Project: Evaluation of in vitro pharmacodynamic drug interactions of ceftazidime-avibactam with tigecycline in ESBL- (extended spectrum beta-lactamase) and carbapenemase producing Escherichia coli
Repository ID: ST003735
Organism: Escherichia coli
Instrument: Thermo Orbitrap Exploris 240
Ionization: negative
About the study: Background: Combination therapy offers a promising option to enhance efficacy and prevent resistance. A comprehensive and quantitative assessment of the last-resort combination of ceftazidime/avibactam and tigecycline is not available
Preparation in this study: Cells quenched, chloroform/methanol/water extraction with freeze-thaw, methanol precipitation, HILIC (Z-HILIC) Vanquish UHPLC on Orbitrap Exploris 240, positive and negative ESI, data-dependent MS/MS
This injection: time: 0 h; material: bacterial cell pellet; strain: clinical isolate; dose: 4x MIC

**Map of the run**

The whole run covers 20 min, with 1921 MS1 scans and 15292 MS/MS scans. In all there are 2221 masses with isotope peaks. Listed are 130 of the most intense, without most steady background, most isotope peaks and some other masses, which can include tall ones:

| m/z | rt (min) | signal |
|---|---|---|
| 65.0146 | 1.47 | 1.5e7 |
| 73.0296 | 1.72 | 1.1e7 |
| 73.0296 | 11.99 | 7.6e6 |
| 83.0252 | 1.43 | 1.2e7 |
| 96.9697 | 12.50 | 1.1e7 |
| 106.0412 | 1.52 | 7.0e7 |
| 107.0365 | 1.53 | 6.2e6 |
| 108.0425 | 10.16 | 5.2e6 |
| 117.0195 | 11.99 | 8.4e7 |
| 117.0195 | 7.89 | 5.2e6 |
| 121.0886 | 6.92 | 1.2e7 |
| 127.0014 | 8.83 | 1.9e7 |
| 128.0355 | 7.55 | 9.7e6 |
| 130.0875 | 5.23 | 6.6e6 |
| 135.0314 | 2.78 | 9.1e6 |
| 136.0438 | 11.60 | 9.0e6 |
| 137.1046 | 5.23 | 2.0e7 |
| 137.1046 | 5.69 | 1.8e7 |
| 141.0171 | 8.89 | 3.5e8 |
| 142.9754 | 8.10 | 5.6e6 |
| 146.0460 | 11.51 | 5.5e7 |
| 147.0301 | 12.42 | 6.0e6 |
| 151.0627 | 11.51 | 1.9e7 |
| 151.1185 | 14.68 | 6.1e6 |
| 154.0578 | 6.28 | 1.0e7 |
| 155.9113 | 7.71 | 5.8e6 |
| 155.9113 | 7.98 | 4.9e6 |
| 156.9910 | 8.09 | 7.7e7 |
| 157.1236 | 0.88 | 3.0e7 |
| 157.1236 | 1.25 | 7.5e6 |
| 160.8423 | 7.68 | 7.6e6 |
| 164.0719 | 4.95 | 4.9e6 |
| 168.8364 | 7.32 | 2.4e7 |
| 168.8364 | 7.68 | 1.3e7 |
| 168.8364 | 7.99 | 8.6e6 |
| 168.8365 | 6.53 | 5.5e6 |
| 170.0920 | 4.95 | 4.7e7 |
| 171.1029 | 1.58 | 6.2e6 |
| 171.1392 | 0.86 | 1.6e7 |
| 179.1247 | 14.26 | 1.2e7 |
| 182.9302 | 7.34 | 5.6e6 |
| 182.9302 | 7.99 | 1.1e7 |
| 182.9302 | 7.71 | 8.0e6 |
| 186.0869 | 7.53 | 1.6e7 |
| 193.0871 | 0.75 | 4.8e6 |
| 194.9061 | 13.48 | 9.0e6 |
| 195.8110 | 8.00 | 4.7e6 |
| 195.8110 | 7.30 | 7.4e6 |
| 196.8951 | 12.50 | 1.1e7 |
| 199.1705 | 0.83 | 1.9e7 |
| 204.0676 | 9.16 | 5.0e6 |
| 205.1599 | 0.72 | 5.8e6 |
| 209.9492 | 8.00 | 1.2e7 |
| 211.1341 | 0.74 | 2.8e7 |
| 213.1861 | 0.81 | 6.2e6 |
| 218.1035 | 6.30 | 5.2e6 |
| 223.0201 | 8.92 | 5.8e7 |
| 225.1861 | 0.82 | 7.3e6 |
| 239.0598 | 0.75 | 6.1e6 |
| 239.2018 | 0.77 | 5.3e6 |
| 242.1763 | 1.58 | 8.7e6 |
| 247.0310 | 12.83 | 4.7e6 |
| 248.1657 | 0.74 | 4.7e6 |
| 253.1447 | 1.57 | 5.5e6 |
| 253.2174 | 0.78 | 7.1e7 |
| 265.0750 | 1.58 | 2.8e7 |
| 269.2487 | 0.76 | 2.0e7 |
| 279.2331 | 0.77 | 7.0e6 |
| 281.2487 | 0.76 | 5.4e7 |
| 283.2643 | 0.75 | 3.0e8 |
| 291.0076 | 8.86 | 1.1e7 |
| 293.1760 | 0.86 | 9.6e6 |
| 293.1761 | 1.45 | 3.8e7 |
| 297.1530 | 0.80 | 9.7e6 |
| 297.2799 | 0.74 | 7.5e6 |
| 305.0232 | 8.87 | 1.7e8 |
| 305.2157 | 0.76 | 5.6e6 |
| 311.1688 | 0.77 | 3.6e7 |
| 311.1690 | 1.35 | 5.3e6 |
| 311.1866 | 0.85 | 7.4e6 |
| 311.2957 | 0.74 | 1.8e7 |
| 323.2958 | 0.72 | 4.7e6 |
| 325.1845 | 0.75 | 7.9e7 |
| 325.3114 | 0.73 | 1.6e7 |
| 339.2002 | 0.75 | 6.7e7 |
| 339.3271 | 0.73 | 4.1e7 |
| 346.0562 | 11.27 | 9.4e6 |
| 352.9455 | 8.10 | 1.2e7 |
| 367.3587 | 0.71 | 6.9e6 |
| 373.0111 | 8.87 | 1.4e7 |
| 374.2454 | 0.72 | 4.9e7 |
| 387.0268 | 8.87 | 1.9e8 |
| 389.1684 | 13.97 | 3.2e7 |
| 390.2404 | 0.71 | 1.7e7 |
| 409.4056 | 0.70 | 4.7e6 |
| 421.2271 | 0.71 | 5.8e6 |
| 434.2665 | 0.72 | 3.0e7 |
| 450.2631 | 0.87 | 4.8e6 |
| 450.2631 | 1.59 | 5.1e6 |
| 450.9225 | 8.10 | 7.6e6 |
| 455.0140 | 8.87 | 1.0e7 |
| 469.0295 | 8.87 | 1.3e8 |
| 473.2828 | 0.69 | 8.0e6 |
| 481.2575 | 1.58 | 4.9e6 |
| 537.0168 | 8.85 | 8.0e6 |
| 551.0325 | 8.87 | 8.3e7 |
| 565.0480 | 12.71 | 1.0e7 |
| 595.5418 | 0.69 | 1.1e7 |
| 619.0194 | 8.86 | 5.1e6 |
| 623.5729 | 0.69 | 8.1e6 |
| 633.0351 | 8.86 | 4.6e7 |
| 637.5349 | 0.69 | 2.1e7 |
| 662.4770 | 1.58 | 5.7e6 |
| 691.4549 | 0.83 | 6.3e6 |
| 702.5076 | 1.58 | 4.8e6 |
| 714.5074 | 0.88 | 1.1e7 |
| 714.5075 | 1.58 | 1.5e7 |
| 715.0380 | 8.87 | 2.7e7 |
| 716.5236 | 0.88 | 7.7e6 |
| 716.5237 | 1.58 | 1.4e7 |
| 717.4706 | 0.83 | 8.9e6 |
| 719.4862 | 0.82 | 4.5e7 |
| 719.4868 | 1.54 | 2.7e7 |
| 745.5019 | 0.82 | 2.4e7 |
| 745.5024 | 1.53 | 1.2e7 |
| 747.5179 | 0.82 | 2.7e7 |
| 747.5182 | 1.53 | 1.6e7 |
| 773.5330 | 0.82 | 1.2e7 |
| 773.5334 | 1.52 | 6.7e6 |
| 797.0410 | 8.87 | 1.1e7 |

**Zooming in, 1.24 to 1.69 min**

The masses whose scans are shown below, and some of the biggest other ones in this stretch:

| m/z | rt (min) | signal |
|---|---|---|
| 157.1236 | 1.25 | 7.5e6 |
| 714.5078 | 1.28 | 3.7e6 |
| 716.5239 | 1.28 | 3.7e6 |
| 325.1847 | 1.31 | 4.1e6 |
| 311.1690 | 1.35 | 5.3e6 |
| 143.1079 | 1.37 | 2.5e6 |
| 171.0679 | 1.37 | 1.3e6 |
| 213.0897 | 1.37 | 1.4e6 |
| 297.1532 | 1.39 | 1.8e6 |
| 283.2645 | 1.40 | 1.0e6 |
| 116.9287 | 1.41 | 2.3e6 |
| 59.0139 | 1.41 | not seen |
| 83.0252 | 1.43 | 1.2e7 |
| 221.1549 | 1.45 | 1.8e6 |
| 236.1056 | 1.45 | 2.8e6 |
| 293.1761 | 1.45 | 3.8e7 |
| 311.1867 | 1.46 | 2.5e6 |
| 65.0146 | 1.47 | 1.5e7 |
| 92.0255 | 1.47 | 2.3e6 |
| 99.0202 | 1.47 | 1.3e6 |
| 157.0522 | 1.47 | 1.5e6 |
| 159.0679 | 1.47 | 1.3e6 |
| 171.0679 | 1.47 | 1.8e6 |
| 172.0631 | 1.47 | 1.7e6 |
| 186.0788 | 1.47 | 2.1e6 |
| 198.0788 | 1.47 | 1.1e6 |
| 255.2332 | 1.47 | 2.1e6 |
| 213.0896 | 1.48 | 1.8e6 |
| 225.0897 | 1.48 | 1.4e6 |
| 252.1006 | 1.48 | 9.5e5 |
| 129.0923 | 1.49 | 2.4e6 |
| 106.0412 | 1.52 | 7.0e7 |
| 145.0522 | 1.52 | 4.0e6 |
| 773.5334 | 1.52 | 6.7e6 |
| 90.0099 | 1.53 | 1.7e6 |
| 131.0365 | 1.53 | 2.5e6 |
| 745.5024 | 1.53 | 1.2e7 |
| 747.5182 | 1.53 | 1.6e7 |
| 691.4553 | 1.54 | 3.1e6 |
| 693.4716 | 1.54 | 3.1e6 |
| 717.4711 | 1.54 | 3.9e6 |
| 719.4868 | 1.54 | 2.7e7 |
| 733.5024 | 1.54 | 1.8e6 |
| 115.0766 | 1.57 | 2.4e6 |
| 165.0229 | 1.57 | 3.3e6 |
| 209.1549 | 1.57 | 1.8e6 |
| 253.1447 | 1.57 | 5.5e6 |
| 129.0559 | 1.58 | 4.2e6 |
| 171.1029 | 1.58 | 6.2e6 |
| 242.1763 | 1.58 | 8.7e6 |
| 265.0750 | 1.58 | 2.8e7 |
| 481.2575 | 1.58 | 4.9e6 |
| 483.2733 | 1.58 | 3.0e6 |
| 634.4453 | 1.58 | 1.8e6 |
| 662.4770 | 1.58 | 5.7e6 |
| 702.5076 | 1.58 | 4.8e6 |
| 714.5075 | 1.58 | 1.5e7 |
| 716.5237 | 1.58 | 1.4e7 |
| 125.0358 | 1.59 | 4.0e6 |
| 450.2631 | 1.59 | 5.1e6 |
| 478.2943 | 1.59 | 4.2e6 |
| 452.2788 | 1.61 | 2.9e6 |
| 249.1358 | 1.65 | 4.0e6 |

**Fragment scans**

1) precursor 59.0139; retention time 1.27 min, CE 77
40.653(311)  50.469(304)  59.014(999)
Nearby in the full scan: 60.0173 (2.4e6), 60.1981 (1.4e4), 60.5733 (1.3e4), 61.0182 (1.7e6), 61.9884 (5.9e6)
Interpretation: The ion is C2H3O2-. A better scan would help confirm this.

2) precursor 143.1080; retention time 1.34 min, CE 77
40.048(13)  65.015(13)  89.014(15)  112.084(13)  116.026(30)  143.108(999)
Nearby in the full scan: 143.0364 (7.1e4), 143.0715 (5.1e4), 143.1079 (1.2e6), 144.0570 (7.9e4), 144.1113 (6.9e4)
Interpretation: The ion is C8H15O2-.

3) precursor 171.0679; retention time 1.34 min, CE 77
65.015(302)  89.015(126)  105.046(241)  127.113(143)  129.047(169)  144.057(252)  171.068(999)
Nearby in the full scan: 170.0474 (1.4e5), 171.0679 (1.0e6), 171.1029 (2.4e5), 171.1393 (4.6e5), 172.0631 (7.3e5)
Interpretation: Best ion formula, uncertain: C9H7N4-. A better scan would help confirm this. (p = 0.72).
Candidates for C9H8N4 [M-H]-, with the chance of each: C=C1CC(C)=NC(C#N)=C(C#N)N1: 17% | none of these: 83%
Annotated peaks: 171.068 = C9H7N4- (precursor) | 144.057 = C8H6N3- loss of HCN | 129.047 = C8H5N2- loss of CH2N2 | 105.046 = C6H5N2- loss of C3H2N2 | 65.015 = C3HN2-

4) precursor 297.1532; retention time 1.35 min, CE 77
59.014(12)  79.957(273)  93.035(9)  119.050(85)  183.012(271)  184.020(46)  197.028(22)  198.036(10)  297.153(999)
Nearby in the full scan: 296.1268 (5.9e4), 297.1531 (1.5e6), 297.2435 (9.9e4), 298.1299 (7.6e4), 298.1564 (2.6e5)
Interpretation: Tentatively 4-decan-3-ylbenzenesulfonic acid, CCCCCCCC(CC)c1ccc(S(=O)(=O)O)cc1 or a related isomer (C16H26O3S, [M-H]-). (p = 0.51). Likely class: Benzene and substituted derivatives.
Candidates for C16H26O3S [M-H]-, with the chance of each: 4-decan-3-ylbenzenesulfonic acid, CCCCCCCC(CC)c1ccc(S(=O)(=O)O)cc1: 26% | 4-decan-5-ylbenzenesulfonic acid, CCCCCC(CCCC)c1ccc(S(=O)(=O)O)cc1: 13% | C10-LAS, CCCCCCC(CCC)c1ccc(S(=O)(=O)O)cc1: 10% | 4-decan-2-ylbenzenesulfonic acid, CCCCCCCCC(C)c1ccc(S(=O)(=O)O)cc1: 9% | none of these: 42%
Annotated peaks: 297.153 = C16H25O3S- (precursor) | 197.028 = C9H9O3S- | 184.020 = C8H8O3S-• | 183.012 = C8H7O3S- | 119.050 = C8H7O- | 59.014 = C2H3O2-

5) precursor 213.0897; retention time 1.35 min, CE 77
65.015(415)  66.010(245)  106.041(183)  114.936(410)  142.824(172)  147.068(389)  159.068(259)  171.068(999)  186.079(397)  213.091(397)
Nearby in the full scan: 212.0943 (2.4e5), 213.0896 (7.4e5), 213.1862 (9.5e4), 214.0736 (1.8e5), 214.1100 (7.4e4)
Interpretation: Best ion formula, uncertain: C10H9N6-. (p = 0.59).
Annotated peaks: 213.091 = C10H9N6- (precursor) | 186.079 = C9H8N5- loss of HCN | 171.068 = C9H7N4- loss of CH2N2 | 159.068 = C8H7N4- loss of C2H2N2 | 147.068 = C7H7N4- loss of C3H2N2 | 106.041 = C5H4N3- | 65.015 = C3HN2-

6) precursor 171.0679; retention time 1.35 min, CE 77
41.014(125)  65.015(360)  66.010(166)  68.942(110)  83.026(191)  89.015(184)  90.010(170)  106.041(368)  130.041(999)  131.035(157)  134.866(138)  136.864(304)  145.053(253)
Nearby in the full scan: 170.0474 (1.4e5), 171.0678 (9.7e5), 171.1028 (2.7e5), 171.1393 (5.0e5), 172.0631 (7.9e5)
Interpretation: Best ion formula, uncertain: C9H7N4-. (p = 0.80).
Annotated peaks: 145.053 = C7H5N4- loss of C2H2 | 130.041 = C7H4N3- loss of C2H3N | 106.041 = C5H4N3- loss of C4H3N | 90.010 = C4N3- loss of C5H7N | 65.015 = C3HN2-

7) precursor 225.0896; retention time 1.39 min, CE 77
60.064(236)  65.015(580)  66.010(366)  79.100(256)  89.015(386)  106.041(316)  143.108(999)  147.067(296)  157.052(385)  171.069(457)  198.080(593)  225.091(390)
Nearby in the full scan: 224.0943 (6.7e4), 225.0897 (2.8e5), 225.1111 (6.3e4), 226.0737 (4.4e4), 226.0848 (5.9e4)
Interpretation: The ion is C11H9N6-. A better scan would help confirm this.

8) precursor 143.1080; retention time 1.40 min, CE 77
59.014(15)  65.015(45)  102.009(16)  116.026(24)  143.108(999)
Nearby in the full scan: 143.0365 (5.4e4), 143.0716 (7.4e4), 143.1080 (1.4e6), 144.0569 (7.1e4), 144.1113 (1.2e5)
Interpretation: Likely formula C8H16O2 ([M-H]-, ion C8H15O2-).

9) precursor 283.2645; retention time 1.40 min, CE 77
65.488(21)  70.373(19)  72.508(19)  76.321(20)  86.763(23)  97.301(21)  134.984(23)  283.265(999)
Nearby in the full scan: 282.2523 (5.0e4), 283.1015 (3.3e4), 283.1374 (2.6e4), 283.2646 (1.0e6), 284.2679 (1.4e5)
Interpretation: Best ion formula, uncertain: C18H35O2-. A better scan would help confirm this.

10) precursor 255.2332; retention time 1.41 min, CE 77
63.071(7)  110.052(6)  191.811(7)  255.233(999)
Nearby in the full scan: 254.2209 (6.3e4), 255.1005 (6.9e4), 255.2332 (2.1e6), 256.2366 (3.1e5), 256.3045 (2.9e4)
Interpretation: The ion is C16H31O2-. May be an in-source fragment.

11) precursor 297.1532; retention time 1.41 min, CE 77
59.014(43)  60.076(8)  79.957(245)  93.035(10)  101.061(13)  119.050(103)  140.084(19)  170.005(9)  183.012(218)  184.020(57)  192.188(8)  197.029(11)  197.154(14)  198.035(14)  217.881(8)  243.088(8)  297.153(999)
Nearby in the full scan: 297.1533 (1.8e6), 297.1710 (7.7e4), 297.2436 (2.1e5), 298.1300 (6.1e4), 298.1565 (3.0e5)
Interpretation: Tentatively 4-decan-3-ylbenzenesulfonic acid, CCCCCCCC(CC)c1ccc(S(=O)(=O)O)cc1 or a related isomer (C16H26O3S, [M-H]-). (p = 0.51). Likely class: Benzene and substituted derivatives.
Candidates for C16H26O3S [M-H]-, with the chance of each: 4-decan-3-ylbenzenesulfonic acid, CCCCCCCC(CC)c1ccc(S(=O)(=O)O)cc1: 26% | 4-decan-5-ylbenzenesulfonic acid, CCCCCC(CCCC)c1ccc(S(=O)(=O)O)cc1: 13% | C10-LAS, CCCCCCC(CCC)c1ccc(S(=O)(=O)O)cc1: 10% | 4-decan-2-ylbenzenesulfonic acid, CCCCCCCCC(C)c1ccc(S(=O)(=O)O)cc1: 9% | none of these: 42%
Annotated peaks: 297.153 = C16H25O3S- (precursor) | 197.154 = C12H21O2- loss of C4H4OS | 197.029 = C9H9O3S- | 184.020 = C8H8O3S-• | 183.012 = C8H7O3S- | 119.050 = C8H7O- | 101.061 = C5H9O2- | 93.035 = C6H5O- | 59.014 = C2H3O2-

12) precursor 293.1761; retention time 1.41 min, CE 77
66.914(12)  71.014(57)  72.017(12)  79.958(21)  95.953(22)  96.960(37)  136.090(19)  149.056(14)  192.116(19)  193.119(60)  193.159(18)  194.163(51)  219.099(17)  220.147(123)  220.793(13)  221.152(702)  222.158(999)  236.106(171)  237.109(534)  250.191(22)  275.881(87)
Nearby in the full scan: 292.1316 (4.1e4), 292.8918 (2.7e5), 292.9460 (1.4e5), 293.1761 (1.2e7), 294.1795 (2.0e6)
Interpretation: Likely formula C17H26O4 ([M-H]-, ion C17H25O4-). Some main peaks are unassigned, so the spectrum may be mixed.

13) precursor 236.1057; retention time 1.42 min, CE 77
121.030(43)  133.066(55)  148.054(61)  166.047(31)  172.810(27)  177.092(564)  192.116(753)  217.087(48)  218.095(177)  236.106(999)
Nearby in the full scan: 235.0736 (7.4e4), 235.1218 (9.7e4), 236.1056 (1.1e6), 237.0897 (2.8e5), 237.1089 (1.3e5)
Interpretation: Elutes with scan 12, which has this ion among its fragments, so it may be a piece formed before the scan. Going by this scan only: Mass differences fit H2O to 218.095, CO2 to 192.116. Ranked ion formulas (unconfirmed): C9H19NO4P- 0.21. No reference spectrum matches.

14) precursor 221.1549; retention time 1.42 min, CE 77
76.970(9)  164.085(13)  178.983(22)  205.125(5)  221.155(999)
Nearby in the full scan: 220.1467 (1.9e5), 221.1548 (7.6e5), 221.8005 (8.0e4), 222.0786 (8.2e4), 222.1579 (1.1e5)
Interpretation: The ion is C14H21O2-. May be an in-source fragment.

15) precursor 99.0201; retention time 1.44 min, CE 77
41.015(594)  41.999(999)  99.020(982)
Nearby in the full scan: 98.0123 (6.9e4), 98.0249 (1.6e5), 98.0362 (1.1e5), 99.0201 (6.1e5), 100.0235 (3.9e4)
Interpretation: Likely formula C3H4N2O2 ([M-H]-, ion C3H3N2O2-). (p = 0.98).
Candidates for C3H4N2O2 [M-H]-, with the chance of each: Hydantoin, O=C1CNC(=O)N1: 15% | 2-amino-1,3-oxazol-4-one, NC1=NC(=O)CO1: 9% | N#CNC(=O)CO (in silico): 7% | none of these: 69%
Annotated peaks: 99.020 = C3H3N2O2- (precursor) | 41.999 = CNO- loss of C2H3NO

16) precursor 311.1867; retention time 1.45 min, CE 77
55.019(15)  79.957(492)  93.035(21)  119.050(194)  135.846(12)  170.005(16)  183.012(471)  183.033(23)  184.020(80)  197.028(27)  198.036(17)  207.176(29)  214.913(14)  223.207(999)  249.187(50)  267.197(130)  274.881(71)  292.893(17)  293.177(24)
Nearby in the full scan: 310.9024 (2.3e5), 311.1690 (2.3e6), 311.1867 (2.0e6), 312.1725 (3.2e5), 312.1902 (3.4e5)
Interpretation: Likely formula C17H28O5 ([M-H]-, ion C17H27O5-). (p = 0.87) The spectrum may be mixed.
Candidates for C17H28O5 [M-H]-, with the chance of each: 11-(2-hydroxy-3,4-dimethyl-5-oxofuran-2-yl)undecanoic acid, CC1=C(C)C(O)(CCCCCCCCCCC(=O)O)OC1=O: 19% | COC(C)(C)CCCC(C)CC=C(C(=O)O)C(C)=CC(=O)O: 15% | 5-oxo-2-(1-oxododecan-2-yl)oxolane-2-carboxylic acid, CCCCCCCCCCC(C=O)C1(C(=O)O)CCC(=O)O1: 3% | none of these: 63%
Annotated peaks: 267.197 = C16H27O3- loss of CO2 | 249.187 = C16H25O2- loss of CH2O3 | 223.207 = C15H27O- loss of C2O4 | 119.050 = C8H7O-

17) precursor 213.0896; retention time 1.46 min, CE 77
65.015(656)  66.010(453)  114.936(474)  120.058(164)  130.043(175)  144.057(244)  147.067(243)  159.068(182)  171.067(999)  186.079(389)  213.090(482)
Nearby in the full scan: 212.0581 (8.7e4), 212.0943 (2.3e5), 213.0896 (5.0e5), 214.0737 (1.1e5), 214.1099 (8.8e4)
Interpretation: Best ion formula, uncertain: C10H9N6-. (p = 0.59).
Annotated peaks: 213.090 = C10H9N6- (precursor) | 186.079 = C9H8N5- loss of HCN | 171.067 = C9H7N4- loss of CH2N2 | 159.068 = C8H7N4- loss of C2H2N2 | 147.067 = C7H7N4- loss of C3H2N2 | 144.057 = C8H6N3- loss of C2H3N3 | 120.058 = C6H6N3- loss of C4H3N3 | 65.015 = C3HN2-

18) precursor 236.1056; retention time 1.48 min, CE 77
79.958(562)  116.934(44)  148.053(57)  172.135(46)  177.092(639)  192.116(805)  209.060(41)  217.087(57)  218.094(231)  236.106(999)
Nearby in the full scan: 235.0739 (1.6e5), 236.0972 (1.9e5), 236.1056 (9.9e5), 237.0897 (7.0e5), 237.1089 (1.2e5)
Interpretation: Appears at about the same time as scan 12, whose fragments include this mass, so it may be a piece formed before the scan. Without that clue: Mass differences fit H2O to 218.094, CO2 to 192.116. No formula scored well. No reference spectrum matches.

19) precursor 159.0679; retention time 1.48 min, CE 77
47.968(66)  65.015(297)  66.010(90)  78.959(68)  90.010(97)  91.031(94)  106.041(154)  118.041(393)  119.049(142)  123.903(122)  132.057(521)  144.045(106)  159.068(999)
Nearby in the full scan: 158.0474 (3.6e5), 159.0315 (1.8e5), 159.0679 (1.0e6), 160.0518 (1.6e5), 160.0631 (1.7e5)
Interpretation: The ion is C8H7N4-. (p = 1.00).
Annotated peaks: 159.068 = C8H7N4- (precursor) | 144.045 = C7H4N4-• | 132.057 = C7H6N3- loss of HCN | 119.049 = C6H5N3-• | 118.041 = C6H4N3- loss of C2H3N | 106.041 = C5H4N3- loss of C3H3N | 91.031 = C5H3N2- loss of C3H4N2 | 90.010 = C4N3- loss of C4H7N | 65.015 = C3HN2- loss of C5H6N2

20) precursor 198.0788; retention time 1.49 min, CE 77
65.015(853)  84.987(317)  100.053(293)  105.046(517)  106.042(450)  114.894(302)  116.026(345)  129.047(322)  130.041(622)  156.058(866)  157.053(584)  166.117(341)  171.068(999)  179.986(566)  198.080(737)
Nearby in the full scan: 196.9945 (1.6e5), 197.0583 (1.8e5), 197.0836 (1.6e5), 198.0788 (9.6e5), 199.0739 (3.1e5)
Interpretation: Likely formula C10H9N5 ([M-H]-, ion C10H8N5-). (p = 0.93).
Annotated peaks: 198.080 = C10H8N5- (precursor) | 171.068 = C9H7N4- loss of HCN | 157.053 = C8H5N4- loss of C2H3N | 130.041 = C7H4N3- loss of C3H4N2 | 129.047 = C8H5N2- loss of C2H3N3 | 106.042 = C5H4N3- loss of C5H4N2 | 105.046 = C6H5N2- loss of C4H3N3 | 65.015 = C3HN2-

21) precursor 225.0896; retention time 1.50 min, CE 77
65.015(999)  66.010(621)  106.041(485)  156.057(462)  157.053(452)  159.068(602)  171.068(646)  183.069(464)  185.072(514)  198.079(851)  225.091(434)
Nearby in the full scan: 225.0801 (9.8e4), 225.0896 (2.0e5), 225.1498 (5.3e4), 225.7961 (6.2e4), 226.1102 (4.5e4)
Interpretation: Likely formula C11H10N6 ([M-H]-, ion C11H9N6-). (p = 0.93).
Annotated peaks: 225.091 = C11H9N6- (precursor) | 198.079 = C10H8N5- loss of HCN | 185.072 = C9H7N5-• | 171.068 = C9H7N4- loss of C2H2N2 | 159.068 = C8H7N4- loss of C3H2N2 | 157.053 = C8H5N4- loss of C3H4N2 | 156.057 = C9H6N3- loss of C2H3N3 | 106.041 = C5H4N3- | 65.015 = C3HN2-

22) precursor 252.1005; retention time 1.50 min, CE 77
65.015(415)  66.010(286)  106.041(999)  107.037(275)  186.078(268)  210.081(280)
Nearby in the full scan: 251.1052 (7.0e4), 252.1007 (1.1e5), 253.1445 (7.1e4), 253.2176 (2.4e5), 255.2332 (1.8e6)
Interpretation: Likely formula C12H11N7 ([M-H]-, ion C12H10N7-). (p = 0.88).
Annotated peaks: 186.078 = C9H8N5- loss of C3H2N2 | 107.037 = C4H3N4- | 106.041 = C5H4N3- | 65.015 = C3HN2-

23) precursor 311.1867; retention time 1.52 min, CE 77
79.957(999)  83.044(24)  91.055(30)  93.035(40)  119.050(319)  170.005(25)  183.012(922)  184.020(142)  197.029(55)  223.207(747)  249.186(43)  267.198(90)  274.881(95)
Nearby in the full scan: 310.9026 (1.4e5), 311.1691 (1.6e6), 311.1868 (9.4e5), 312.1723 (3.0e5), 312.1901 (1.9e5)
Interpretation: Likely formula C17H28O5 ([M-H]-, ion C17H27O5-). The spectrum may be mixed.

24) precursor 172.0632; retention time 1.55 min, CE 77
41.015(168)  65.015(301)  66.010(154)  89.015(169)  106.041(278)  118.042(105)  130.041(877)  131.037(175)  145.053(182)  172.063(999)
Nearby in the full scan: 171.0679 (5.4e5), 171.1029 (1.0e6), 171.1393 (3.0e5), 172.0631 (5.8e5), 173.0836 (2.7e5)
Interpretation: The ion is C8H6N5-. (p = 1.00).
Annotated peaks: 172.063 = C8H6N5- (precursor) | 145.053 = C7H5N4- loss of HCN | 130.041 = C7H4N3- loss of CH2N2 | 118.042 = C6H4N3- loss of C2H2N2 | 106.041 = C5H4N3- loss of C3H2N2 | 65.015 = C3HN2-

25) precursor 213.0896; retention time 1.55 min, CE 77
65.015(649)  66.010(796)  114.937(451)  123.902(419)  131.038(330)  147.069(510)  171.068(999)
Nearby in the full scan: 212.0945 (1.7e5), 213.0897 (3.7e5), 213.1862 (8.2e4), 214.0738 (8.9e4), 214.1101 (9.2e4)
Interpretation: Likely formula C10H10N6 ([M-H]-, ion C10H9N6-). A better scan would help confirm this. (p = 0.87).
Annotated peaks: 171.068 = C9H7N4- loss of CH2N2 | 147.069 = C7H7N4- loss of C3H2N2 | 65.015 = C3HN2-

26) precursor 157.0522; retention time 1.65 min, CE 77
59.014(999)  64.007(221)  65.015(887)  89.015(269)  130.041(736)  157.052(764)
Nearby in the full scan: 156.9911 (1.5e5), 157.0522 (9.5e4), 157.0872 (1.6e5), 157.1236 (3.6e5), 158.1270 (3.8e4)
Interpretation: Comes out with scan 20, which has this ion among its fragments, so it may be a piece formed before the scan. Going by this scan only: Likely formula C8H6N4 ([M-H]-, ion C8H5N4-). (p = 0.90) The spectrum may be mixed.
Candidates for C8H6N4 [M-H]-, with the chance of each: [3-(cyanoamino)phenyl]cyanamide, N#CNc1cccc(NC#N)c1: 5% | [2-(cyanoamino)phenyl]cyanamide, N#CNc1ccccc1NC#N: 5% | quinoxaline-2,3-diimine, N=C1N=c2ccccc2=NC1=N: 5% | [4-(cyanoamino)phenyl]cyanamide, N#CNc1ccc(NC#N)cc1: 4% | none of these: 81%
Annotated peaks: 157.052 = C8H5N4- (precursor) | 130.041 = C7H4N3- loss of HCN | 65.015 = C3HN2- loss of C5H4N2 | 64.007 = C3N2-•

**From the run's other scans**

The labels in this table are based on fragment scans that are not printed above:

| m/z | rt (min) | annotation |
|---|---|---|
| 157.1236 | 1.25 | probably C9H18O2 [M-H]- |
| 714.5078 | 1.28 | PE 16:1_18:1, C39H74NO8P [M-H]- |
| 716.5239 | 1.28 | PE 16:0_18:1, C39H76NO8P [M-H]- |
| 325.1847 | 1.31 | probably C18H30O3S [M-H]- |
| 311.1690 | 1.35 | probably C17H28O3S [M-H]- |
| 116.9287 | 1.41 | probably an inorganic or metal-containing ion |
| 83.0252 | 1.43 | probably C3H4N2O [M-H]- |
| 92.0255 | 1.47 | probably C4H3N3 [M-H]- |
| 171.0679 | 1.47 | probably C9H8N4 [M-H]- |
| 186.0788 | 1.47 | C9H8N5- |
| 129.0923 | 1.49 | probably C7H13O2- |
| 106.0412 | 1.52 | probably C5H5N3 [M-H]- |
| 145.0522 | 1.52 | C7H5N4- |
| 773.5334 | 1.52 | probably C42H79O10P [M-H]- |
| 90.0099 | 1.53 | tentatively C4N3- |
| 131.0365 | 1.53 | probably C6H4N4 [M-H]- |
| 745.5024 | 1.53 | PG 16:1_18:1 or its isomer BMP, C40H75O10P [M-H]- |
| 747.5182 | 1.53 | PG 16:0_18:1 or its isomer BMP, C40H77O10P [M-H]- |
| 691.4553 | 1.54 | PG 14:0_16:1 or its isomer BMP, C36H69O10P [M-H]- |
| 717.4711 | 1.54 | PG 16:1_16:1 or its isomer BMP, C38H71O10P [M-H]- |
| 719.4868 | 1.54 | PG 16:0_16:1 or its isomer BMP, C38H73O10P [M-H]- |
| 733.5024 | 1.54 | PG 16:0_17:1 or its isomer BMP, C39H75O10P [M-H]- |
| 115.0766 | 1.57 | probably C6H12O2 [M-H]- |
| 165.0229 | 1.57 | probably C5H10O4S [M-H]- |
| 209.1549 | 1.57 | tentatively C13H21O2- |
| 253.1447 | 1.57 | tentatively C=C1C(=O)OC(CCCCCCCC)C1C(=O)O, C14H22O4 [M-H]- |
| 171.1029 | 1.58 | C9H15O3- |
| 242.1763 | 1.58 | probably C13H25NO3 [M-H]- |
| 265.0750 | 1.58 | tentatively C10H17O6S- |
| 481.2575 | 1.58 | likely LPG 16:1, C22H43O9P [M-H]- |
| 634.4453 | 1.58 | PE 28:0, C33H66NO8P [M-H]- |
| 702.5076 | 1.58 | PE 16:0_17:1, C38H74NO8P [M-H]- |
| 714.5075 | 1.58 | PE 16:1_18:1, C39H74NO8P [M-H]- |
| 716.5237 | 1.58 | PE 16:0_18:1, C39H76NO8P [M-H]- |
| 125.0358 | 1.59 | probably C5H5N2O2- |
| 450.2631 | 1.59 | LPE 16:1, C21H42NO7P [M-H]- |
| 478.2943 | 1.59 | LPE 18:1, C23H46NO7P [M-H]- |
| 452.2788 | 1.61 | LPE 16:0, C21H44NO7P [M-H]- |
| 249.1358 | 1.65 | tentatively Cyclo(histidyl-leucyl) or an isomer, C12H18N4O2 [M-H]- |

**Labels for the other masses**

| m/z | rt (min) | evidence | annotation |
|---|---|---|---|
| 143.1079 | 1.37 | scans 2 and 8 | probably C8H16O2 [M-H]- |
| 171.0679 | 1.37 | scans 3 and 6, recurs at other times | tentatively C9H7N4- (perhaps background, or a peak's tail) |
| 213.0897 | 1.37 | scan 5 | tentatively C10H9N6- |
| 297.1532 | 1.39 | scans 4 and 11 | tentatively 4-decan-3-ylbenzenesulfonic acid or an isomer, C16H26O3S [M-H]-, usually a lab contaminant |
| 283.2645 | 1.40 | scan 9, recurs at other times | tentatively C18H35O2- (perhaps background, or a peak's tail) |
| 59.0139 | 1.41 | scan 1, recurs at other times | probably C2H3O2- (not in the survey scan, so doubtful) (perhaps background, or a peak's tail) |
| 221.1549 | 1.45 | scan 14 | probably C14H21O2- |
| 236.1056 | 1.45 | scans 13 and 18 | unassigned |
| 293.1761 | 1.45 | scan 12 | probably C17H26O4 [M-H]- (the spectrum may be mixed) |
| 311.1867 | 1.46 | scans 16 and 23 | probably C17H28O5 [M-H]- (the spectrum may be mixed) |
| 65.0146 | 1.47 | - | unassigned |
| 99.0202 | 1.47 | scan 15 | probably C3H4N2O2 [M-H]- |
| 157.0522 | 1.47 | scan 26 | probably C8H6N4 [M-H]- (the spectrum may be mixed) |
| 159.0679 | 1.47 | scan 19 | C8H7N4- |
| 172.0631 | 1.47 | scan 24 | C8H6N5- |
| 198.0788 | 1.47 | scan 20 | probably C10H9N5 [M-H]- |
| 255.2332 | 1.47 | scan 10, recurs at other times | probably C16H31O2- (perhaps background, or a peak's tail) |
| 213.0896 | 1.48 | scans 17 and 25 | probably C10H10N6 [M-H]- |
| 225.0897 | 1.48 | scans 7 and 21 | probably C11H10N6 [M-H]- |
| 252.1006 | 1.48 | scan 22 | probably C12H11N7 [M-H]- |
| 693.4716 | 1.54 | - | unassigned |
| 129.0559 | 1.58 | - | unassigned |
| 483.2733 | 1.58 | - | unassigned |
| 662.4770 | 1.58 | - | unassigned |